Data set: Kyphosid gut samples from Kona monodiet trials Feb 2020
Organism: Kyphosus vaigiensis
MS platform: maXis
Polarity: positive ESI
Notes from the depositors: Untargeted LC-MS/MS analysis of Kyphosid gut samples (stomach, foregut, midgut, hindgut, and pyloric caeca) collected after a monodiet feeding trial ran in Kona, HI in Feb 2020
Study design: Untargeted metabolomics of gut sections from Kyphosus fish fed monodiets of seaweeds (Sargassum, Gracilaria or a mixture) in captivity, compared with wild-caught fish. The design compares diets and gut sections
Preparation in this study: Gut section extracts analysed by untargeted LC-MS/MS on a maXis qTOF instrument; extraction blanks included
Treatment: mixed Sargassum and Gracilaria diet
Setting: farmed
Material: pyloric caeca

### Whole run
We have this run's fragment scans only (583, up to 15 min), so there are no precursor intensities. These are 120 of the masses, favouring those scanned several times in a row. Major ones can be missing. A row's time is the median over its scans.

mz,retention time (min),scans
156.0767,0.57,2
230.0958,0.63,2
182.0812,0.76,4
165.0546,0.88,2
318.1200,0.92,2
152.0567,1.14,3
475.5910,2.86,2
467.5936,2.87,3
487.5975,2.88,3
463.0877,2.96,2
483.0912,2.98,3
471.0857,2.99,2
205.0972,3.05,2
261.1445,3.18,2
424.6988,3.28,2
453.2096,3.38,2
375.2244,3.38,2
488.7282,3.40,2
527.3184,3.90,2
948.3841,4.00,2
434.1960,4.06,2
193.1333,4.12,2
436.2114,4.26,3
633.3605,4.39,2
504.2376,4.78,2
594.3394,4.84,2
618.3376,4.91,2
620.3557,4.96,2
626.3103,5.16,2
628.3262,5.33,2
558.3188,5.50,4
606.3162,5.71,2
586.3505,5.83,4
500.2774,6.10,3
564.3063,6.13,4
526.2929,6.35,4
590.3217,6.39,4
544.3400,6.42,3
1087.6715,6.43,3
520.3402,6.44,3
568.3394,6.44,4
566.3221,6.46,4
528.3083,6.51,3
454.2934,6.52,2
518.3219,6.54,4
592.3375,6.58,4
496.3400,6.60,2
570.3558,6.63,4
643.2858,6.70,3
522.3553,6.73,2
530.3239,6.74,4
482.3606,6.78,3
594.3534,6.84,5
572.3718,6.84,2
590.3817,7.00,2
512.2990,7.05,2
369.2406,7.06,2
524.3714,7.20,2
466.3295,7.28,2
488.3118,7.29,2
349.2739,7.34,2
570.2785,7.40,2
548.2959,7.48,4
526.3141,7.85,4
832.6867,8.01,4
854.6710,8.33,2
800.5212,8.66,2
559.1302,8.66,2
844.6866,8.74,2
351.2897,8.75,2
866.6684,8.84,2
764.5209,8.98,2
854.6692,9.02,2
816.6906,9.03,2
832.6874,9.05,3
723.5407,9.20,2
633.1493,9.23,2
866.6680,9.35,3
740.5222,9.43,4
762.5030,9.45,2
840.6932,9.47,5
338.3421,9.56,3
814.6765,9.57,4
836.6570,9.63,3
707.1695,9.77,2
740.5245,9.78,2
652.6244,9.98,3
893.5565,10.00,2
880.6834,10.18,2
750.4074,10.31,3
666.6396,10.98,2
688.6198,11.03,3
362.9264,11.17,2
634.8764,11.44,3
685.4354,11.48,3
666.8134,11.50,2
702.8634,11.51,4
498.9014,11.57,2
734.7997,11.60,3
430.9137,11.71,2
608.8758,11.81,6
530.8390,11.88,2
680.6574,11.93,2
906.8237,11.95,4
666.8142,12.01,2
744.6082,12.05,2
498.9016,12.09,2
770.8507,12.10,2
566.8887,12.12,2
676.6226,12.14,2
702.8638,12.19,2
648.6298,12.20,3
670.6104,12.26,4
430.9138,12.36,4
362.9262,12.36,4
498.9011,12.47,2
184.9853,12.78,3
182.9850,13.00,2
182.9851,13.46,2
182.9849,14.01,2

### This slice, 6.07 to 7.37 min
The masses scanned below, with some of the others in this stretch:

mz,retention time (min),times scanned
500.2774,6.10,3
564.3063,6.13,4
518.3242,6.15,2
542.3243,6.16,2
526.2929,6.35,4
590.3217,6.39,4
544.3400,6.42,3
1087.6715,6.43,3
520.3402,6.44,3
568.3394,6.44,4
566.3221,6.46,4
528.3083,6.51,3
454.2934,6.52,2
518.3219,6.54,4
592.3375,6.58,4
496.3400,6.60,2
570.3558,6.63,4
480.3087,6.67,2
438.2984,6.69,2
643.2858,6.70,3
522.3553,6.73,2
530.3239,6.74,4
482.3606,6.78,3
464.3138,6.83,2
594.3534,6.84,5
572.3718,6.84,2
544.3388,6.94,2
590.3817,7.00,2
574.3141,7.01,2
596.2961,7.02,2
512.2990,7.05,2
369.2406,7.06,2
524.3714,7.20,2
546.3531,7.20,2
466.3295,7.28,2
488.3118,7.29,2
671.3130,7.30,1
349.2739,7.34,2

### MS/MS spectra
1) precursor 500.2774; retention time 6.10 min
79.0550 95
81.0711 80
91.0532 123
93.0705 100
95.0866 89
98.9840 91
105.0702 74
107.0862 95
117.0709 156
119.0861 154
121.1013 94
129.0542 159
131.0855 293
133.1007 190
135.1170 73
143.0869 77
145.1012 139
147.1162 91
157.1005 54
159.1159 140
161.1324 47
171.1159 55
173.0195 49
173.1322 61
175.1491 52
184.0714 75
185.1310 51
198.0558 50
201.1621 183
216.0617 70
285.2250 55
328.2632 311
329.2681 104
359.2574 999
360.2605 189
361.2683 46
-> The ion is C25H43NO7P+. Likely class: Glycerophospholipids.
Peaks: 79.0550 = C6H7+; 93.0705 = C7H9+; 95.0866 = C7H11+; 98.9840 = H4O4P+; 105.0702 = C8H9+; 107.0862 = C8H11+; 117.0709 = C9H9+; 119.0861 = C9H11+; 121.1013 = C9H13+; 129.0542 = C6H9O3+; 131.0855 = C10H11+; 133.1007 = C10H13+; 135.1170 = C10H15+; 145.1012 = C11H13+; 147.1162 = C11H15+; 157.1005 = C12H13+; 161.1324 = C12H17+; 173.1322 = C13H17+; 175.1491 = C13H19+; 198.0558 = C12H8NO2+; 328.2632 = C22H34NO+; 359.2574 = C23H35O3+

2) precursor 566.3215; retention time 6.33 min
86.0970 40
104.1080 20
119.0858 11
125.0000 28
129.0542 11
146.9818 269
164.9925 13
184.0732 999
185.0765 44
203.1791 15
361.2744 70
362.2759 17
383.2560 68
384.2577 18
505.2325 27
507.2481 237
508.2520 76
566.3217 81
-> The ion is C28H50NNaO7P+. Likely class: Glycerophospholipids.
Peaks: 86.0970 = C5H12N+; 146.9818 = C2H5NaO4P+; 361.2744 = C23H37O3+; 507.2481 = C25H41NaO7P+; 566.3217 = C28H50NNaO7P+ (precursor)

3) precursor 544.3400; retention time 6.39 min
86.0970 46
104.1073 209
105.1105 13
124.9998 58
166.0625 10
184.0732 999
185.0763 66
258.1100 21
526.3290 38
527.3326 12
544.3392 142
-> Lipid: LPC 20:4 (C28H50NO7P, [M+H]+). Double-bond position and branching are not determined.
Peaks: 86.0970 = C5H12N+; 104.1073 = C5H14NO+; 124.9998 = C2H6O4P+; 184.0732 = C5H15NO4P+; 544.3392 = C28H51NO7P+ (precursor)

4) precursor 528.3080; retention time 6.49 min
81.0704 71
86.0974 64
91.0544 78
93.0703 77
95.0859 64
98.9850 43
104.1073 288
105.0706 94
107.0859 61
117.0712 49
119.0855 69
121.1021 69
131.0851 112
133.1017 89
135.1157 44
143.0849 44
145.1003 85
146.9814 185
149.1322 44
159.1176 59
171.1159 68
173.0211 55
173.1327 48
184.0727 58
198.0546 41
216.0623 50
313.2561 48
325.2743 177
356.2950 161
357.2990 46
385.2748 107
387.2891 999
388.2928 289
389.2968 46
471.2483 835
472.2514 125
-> The ion is C27H47NO7P+. Likely class: Glycerophospholipids.
Peaks: 81.0704 = C6H9+; 86.0974 = C5H12N+; 91.0544 = C7H7+; 93.0703 = C7H9+; 95.0859 = C7H11+; 98.9850 = H4O4P+; 104.1073 = C5H14NO+; 105.0706 = C8H9+; 107.0859 = C8H11+; 119.0855 = C9H11+; 121.1021 = C9H13+; 131.0851 = C10H11+; 133.1017 = C10H13+; 143.0849 = C11H11+; 149.1322 = C11H17+; 159.1176 = C12H15+; 173.0211 = C3H10O6P+; 173.1327 = C13H17+; 184.0727 = C5H15NO4P+; 198.0546 = C12H8NO2+; 325.2743 = C20H37O3+; 356.2950 = C24H38NO+; 385.2748 = C25H37O3+; 387.2891 = C25H39O3+

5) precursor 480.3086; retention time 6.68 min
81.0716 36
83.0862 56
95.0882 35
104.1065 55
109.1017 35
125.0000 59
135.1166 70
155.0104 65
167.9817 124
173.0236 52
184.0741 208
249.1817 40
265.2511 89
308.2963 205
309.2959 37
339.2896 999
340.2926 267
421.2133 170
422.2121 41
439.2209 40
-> The ion is C23H47NO7P+. Likely class: Glycerophospholipids.
Peaks: 83.0862 = C6H11+; 104.1065 = C5H14NO+; 125.0000 = C2H6O4P+; 135.1166 = C10H15+; 155.0104 = C3H8O5P+; 184.0741 = C5H15NO4P+; 339.2896 = C21H39O3+

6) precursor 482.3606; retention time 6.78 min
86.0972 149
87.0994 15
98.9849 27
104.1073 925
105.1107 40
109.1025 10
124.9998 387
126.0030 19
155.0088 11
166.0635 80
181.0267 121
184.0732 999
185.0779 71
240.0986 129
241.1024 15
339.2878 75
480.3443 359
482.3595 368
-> Tentative: LPC O-16:0 (C24H52NO6P, [M+H]+). (ether lysophosphatidylcholine).
Peaks: 86.0972 = C5H12N+; 98.9849 = H4O4P+; 104.1073 = C5H14NO+; 124.9998 = C2H6O4P+; 166.0635 = C5H13NO3P+; 184.0732 = C5H15NO4P+; 482.3595 = C24H53NO6P+ (precursor)

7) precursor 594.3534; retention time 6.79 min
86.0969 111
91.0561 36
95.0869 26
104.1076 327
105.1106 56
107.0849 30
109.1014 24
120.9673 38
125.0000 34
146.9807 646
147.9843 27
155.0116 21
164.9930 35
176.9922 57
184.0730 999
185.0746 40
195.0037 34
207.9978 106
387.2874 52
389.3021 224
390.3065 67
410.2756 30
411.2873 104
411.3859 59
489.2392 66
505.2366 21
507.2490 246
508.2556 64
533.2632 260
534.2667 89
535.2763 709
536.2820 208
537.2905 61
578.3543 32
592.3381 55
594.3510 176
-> The ion is C30H54NNaO7P+. Likely class: Glycerophospholipids.
Peaks: 86.0969 = C5H12N+; 104.1076 = C5H14NO+; 176.9922 = C3H7NaO5P+; 207.9978 = C3H8NNaO6P+; 387.2874 = C23H40NaO3+; 389.3021 = C23H42NaO3+; 507.2490 = C25H41NaO7P+; 594.3510 = C30H54NNaO7P+ (precursor)

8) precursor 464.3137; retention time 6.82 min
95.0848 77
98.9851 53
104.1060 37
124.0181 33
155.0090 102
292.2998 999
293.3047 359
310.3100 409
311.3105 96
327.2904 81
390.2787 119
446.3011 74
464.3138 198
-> C23H47NO6P+; most likely C23H46NO6P as [M+H]+. No structure assigned. Likely class: Glycerophospholipids.
Peaks: 95.0848 = C7H11+; 98.9851 = H4O4P+; 292.2998 = C20H38N+; 310.3100 = C20H40NO+; 327.2904 = C20H39O3+; 464.3138 = C23H47NO6P+ (precursor)
Possible structures for C23H46NO6P [M+H]+ (probability): CCCCCC=CCC=CCCCCCCCCNCCOP(=O)(O)OCC(O)CO (in silico): 0.14; none of these: 0.86

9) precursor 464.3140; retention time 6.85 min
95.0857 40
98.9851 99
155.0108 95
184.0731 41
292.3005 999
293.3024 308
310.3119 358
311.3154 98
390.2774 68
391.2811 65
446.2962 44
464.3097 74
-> C23H47NO6P+; most likely C23H46NO6P as [M+H]+. No structure assigned. Likely class: Glycerophospholipids.
Peaks: 95.0857 = C7H11+; 98.9851 = H4O4P+; 155.0108 = C3H8O5P+; 184.0731 = C5H15NO4P+; 292.3005 = C20H38N+; 390.2774 = C20H41NO4P+; 464.3097 = C23H47NO6P+ (precursor)
Possible structures for C23H46NO6P [M+H]+ (probability): CCCCCC=CCC=CCCCCCCCCNCCOP(=O)(O)OCC(O)CO (in silico): 0.14; none of these: 0.86

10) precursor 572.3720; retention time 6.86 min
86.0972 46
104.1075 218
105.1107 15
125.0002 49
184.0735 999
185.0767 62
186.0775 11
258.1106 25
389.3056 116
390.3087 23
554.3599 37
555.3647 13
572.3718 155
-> [M+H]+ of LPC 22:4, C30H54NO7P (rule-based lipid annotation). The chain is known only by its carbons and double bonds.
Peaks: 86.0972 = C5H12N+; 104.1075 = C5H14NO+; 125.0002 = C2H6O4P+; 184.0735 = C5H15NO4P+; 389.3056 = C25H41O3+; 572.3718 = C30H55NO7P+ (precursor)

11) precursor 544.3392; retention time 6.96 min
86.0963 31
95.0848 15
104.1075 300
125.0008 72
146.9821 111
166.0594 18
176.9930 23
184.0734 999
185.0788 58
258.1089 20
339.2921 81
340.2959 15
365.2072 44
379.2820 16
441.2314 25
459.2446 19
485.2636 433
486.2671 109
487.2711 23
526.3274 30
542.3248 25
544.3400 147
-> The ion is C26H52NNaO7P+. Likely class: Glycerophospholipids.
Peaks: 104.1075 = C5H14NO+; 146.9821 = C2H5NaO4P+; 365.2072 = C15H35NaO6P+; 485.2636 = C23H43NaO7P+; 544.3400 = C26H52NNaO7P+ (precursor)

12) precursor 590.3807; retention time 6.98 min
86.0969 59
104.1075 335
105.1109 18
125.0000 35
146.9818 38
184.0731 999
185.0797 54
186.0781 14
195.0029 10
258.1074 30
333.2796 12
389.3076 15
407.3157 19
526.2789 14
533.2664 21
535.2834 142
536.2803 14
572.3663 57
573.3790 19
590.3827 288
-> C30H57NO8P+; most likely C30H56NO8P as [M+H]+. No structure assigned. Likely class: Glycerophospholipids.
Peaks: 86.0969 = C5H12N+; 104.1075 = C5H14NO+; 184.0731 = C5H15NO4P+; 590.3827 = C30H57NO8P+ (precursor)
Possible structures for C30H56NO8P [M+H]+ (probability): CCCCCc1oc(CCCCCCCCCCC(=O)OCC(O)COP(=O)([O-])OCC[N+](C)(C)C)c(C)c1C (in silico): 0.13; CCCCCc1oc(CCCCCCCCCCC(=O)OC(CO)COP(=O)([O-])OCC[N+](C)(C)C)c(C)c1C (in silico): 0.07; none of these: 0.80

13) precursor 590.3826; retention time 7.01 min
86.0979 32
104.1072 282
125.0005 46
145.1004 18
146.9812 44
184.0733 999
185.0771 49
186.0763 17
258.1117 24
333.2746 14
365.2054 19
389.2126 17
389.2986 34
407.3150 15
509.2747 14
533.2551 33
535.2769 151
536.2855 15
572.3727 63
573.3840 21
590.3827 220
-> C30H57NO8P+; most likely C30H56NO8P as [M+H]+. No structure assigned. Likely class: Glycerophospholipids.
Peaks: 104.1072 = C5H14NO+; 125.0005 = C2H6O4P+; 184.0733 = C5H15NO4P+; 572.3727 = C30H55NO7P+; 590.3827 = C30H57NO8P+ (precursor)
Possible structures for C30H56NO8P [M+H]+ (probability): CCCCCc1oc(CCCCCCCCCCC(=O)OCC(O)COP(=O)([O-])OCC[N+](C)(C)C)c(C)c1C (in silico): 0.13; CCCCCc1oc(CCCCCCCCCCC(=O)OC(CO)COP(=O)([O-])OCC[N+](C)(C)C)c(C)c1C (in silico): 0.07; none of these: 0.80

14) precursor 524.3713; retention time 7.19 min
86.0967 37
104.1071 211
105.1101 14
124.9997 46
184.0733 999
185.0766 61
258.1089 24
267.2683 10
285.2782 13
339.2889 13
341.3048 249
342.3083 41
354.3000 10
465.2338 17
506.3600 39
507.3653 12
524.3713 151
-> Level 3: LPC 18:0 | C26H54NO7P | [M+H]+.
Peaks: 104.1071 = C5H14NO+; 124.9997 = C2H6O4P+; 184.0733 = C5H15NO4P+; 341.3048 = C21H41O3+; 524.3713 = C26H55NO7P+ (precursor)

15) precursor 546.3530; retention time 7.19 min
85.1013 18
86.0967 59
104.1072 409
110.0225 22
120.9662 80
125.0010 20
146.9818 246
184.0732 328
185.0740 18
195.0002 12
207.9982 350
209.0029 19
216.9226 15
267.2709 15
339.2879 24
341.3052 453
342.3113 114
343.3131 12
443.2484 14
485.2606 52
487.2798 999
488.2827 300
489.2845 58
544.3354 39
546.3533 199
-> Comes out with scan 14, and together they fit one molecule, C26H54NO7P, as [M+H]+ there and [M+Na]+ here. [M+Na]+ of C26H54NO7P. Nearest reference: LPC 18:0; the fit is partial. Class: lysophosphatidylcholine.
Peaks: 104.1072 = C5H14NO+; 146.9818 = C2H5NaO4P+; 341.3052 = C21H41O3+; 487.2798 = C23H45NaO7P+; 546.3533 = C26H54NNaO7P+ (precursor)

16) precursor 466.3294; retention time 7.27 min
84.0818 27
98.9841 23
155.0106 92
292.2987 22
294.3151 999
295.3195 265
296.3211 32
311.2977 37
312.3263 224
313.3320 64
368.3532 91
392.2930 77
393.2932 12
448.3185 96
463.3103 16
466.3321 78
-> C23H49NO6P+; most likely C23H48NO6P as [M+H]+. No structure assigned. Likely class: Glycerophospholipids.
Peaks: 155.0106 = C3H8O5P+; 294.3151 = C20H40N+; 312.3263 = C20H42NO+; 368.3532 = C23H46NO2+; 392.2930 = C20H43NO4P+; 448.3185 = C23H47NO5P+; 466.3321 = C23H49NO6P+ (precursor)
Possible structures for C23H48NO6P [M+H]+ (probability): CCCCCCCCC=CCCCCCCCCNCCOP(=O)(O)OCC(O)CO (in silico): 0.09; none of these: 0.91

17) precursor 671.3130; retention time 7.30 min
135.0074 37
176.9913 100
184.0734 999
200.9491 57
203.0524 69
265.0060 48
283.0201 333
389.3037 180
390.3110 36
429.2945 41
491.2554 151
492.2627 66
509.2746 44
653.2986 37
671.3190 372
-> Tentative formulas, best first: C33H48N2NaO11+, score 0.16.

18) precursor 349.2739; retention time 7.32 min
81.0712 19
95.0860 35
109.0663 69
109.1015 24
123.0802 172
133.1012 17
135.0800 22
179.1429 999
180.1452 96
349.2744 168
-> C22H37O3+; most likely C22H36O3 as [M+H]+. No structure assigned.
Peaks: 123.0802 = C8H11O+; 179.1429 = C12H19O+; 349.2744 = C22H37O3+ (precursor)
Possible structures for C22H36O3 [M+H]+ (probability): 12,15-Epoxy-13,14-dimethyleicosa-10,12,14-trienoic acid, CCCCCc1oc(C=CCCCCCCCCC(=O)O)c(C)c1C: 0.50; 10-(4-octylfuran-3-yl)dec-8-enoic acid, CCCCCCCCc1cocc1CC=CCCCCCCC(=O)O: 0.04; none of these: 0.46

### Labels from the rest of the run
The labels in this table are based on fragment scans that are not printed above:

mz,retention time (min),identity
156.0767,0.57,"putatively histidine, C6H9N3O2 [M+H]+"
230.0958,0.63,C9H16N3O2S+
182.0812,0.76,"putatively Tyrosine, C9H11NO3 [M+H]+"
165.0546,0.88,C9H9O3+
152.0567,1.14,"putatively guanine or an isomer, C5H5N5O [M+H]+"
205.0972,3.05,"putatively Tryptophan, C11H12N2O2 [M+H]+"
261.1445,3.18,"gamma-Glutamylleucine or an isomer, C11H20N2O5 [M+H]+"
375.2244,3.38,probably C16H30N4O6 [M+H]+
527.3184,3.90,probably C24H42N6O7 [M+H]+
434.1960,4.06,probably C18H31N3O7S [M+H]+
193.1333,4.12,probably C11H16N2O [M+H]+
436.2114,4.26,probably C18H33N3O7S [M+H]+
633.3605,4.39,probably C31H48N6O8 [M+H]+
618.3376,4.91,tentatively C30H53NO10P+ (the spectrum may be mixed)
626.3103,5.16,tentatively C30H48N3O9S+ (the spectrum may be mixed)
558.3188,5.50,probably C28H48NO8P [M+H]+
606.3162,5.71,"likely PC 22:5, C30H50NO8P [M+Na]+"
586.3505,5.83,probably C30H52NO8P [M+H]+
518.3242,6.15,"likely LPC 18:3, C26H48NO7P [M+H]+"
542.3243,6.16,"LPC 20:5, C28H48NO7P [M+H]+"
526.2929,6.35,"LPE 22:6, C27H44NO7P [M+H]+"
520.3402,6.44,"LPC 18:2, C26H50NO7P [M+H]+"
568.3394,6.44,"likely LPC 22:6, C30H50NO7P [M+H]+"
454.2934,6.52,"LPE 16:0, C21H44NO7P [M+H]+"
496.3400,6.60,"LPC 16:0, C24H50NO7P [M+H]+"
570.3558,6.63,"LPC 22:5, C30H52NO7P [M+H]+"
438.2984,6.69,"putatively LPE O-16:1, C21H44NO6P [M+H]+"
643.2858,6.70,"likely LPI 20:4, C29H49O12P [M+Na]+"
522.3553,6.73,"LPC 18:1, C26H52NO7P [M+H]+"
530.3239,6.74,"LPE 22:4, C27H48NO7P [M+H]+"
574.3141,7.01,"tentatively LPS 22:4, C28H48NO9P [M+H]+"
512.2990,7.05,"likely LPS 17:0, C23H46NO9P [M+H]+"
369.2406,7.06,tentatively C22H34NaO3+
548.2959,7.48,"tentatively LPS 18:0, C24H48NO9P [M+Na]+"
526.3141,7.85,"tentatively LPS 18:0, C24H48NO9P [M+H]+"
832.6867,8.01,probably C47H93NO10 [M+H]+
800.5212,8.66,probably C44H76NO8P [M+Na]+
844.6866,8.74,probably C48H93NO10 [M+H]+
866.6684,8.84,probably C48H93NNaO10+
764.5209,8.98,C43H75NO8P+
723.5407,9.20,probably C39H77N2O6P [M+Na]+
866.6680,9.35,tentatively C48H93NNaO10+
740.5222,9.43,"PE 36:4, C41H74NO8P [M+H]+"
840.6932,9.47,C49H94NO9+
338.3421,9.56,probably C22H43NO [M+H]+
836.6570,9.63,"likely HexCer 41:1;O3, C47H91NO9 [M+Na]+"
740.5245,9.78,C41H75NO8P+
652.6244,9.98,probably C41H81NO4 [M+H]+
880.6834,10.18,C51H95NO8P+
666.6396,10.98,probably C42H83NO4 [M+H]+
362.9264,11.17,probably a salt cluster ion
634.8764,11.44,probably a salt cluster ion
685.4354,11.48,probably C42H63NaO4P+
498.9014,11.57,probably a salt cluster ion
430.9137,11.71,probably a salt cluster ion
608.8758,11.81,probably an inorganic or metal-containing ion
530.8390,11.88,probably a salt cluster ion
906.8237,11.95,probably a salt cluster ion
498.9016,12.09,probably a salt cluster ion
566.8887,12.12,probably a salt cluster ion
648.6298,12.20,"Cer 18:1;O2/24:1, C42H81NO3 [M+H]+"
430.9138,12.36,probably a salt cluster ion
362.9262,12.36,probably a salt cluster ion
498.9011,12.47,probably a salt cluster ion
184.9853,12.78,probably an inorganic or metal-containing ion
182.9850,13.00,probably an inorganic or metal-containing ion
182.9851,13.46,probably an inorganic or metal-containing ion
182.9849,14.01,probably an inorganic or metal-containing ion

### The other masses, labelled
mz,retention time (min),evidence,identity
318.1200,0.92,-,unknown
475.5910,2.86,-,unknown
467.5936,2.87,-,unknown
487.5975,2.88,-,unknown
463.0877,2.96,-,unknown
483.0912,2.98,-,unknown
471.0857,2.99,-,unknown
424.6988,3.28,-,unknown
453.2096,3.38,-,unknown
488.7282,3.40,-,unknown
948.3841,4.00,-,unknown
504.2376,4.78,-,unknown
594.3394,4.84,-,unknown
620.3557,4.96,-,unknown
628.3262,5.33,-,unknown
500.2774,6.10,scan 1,C25H43NO7P+
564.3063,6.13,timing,probably [M+Na]+ of the molecule that gives 542.3243 (LPC 20:5)
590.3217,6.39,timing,probably [M+Na]+ of the molecule that gives 568.3394 (likely LPC 22:6)
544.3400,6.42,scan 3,"LPC 20:4, C28H50NO7P [M+H]+"
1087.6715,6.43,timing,probably [2M+H]+ of the molecule that gives 544.3400 (LPC 20:4)
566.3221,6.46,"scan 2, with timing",probably [M+Na]+ of the molecule that gives 544.3400 (LPC 20:4)
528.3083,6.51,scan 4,C27H47NO7P+
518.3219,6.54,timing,probably [M+Na]+ of the molecule that gives 496.3400 (LPC 16:0)
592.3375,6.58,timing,probably [M+Na]+ of the molecule that gives 570.3558 (LPC 22:5)
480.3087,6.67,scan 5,C23H47NO7P+
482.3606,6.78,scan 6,"tentatively LPC O-16:0 or an isomer, C24H52NO6P [M+H]+"
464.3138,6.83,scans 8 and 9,probably C23H46NO6P [M+H]+
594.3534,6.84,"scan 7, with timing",probably [M+Na]+ of the molecule that gives 572.3718 (LPC 22:4)
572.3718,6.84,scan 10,"LPC 22:4, C30H54NO7P [M+H]+"
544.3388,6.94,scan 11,C26H52NNaO7P+
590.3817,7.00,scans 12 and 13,probably C30H56NO8P [M+H]+
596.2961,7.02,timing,probably [M+Na]+ of the molecule that gives 574.3141 (tentatively LPS 22:4)
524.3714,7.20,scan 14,"LPC 18:0, C26H54NO7P [M+H]+"
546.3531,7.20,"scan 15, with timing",probably [M+Na]+ of the molecule that gives 524.3714 (LPC 18:0)
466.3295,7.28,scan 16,probably C23H48NO6P [M+H]+
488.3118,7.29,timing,probably [M+Na]+ of the molecule that gives 466.3295 (C23H48NO6P)
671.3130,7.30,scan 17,unknown
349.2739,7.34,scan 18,probably C22H36O3 [M+H]+
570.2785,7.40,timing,probably [M+2Na-H]+ of the molecule that gives 548.2959 (tentatively LPS 18:0)
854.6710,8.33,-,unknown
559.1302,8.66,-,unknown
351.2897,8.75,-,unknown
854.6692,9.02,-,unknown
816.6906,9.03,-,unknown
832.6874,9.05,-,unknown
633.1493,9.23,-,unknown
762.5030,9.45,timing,probably [M+Na]+ of the molecule that gives 740.5222 (PE 36:4)
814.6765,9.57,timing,probably [M+H]+ of the molecule that gives 836.6570 (likely HexCer 41:1;O3)
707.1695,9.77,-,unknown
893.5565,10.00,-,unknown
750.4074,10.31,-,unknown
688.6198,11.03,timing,probably [M+Na]+ of the molecule that gives 666.6396 (C42H83NO4)
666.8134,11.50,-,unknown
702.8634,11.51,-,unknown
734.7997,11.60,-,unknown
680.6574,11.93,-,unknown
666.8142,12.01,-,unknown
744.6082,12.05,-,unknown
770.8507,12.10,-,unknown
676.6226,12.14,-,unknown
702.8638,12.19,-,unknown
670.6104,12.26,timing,probably [M+Na]+ of the molecule that gives 648.6298 (Cer 18:1;O2/24:1)

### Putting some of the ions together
- At 6.16 min, 2 masses probably come from one molecule, LPC 20:5 (C28H48NO7P): 542.3243 [M+H]+ and 564.3063 [M+Na]+.
- At 6.42 min, 3 masses probably come from one molecule, LPC 20:4 (C28H50NO7P): 544.3400 [M+H]+, 566.3221 [M+Na]+ and 1087.6715 [2M+H]+.
- At 6.44 min, 2 masses probably come from one molecule, likely LPC 22:6 (C30H50NO7P): 568.3394 [M+H]+ and 590.3217 [M+Na]+.
- At 6.60 min, 2 masses probably come from one molecule, LPC 16:0 (C24H50NO7P): 496.3400 [M+H]+ and 518.3219 [M+Na]+.
- At 6.63 min, 2 masses probably come from one molecule, LPC 22:5 (C30H52NO7P): 570.3558 [M+H]+ and 592.3375 [M+Na]+.
- At 6.84 min, 2 masses probably come from one molecule, LPC 22:4 (C30H54NO7P): 572.3718 [M+H]+ and 594.3534 [M+Na]+.
- At 7.01 min, 2 masses probably come from one molecule, tentatively LPS 22:4 (C28H48NO9P): 574.3141 [M+H]+ and 596.2961 [M+Na]+.
- At 7.20 min, 2 masses probably come from one molecule, LPC 18:0 (C26H54NO7P): 524.3714 [M+H]+ and 546.3531 [M+Na]+.
- At 7.28 min, 2 masses probably come from one molecule, C23H48NO6P: 466.3295 [M+H]+ and 488.3118 [M+Na]+.
- At 7.48 min, 2 masses probably come from one molecule, tentatively LPS 18:0 (C24H48NO9P): 548.2959 [M+Na]+ and 570.2785 [M+2Na-H]+.
- At 9.43 min, 2 masses probably come from one molecule, PE 36:4 (C41H74NO8P): 740.5222 [M+H]+ and 762.5030 [M+Na]+.
- At 9.63 min, 2 masses probably come from one molecule, likely HexCer 41:1;O3 (C47H91NO9): 836.6570 [M+Na]+ and 814.6765 [M+H]+.
- At 10.98 min, 2 masses probably come from one molecule, C42H83NO4: 666.6396 [M+H]+ and 688.6198 [M+Na]+.
- At 12.20 min, 2 masses probably come from one molecule, Cer 18:1;O2/24:1 (C42H81NO3): 648.6298 [M+H]+ and 670.6104 [M+Na]+.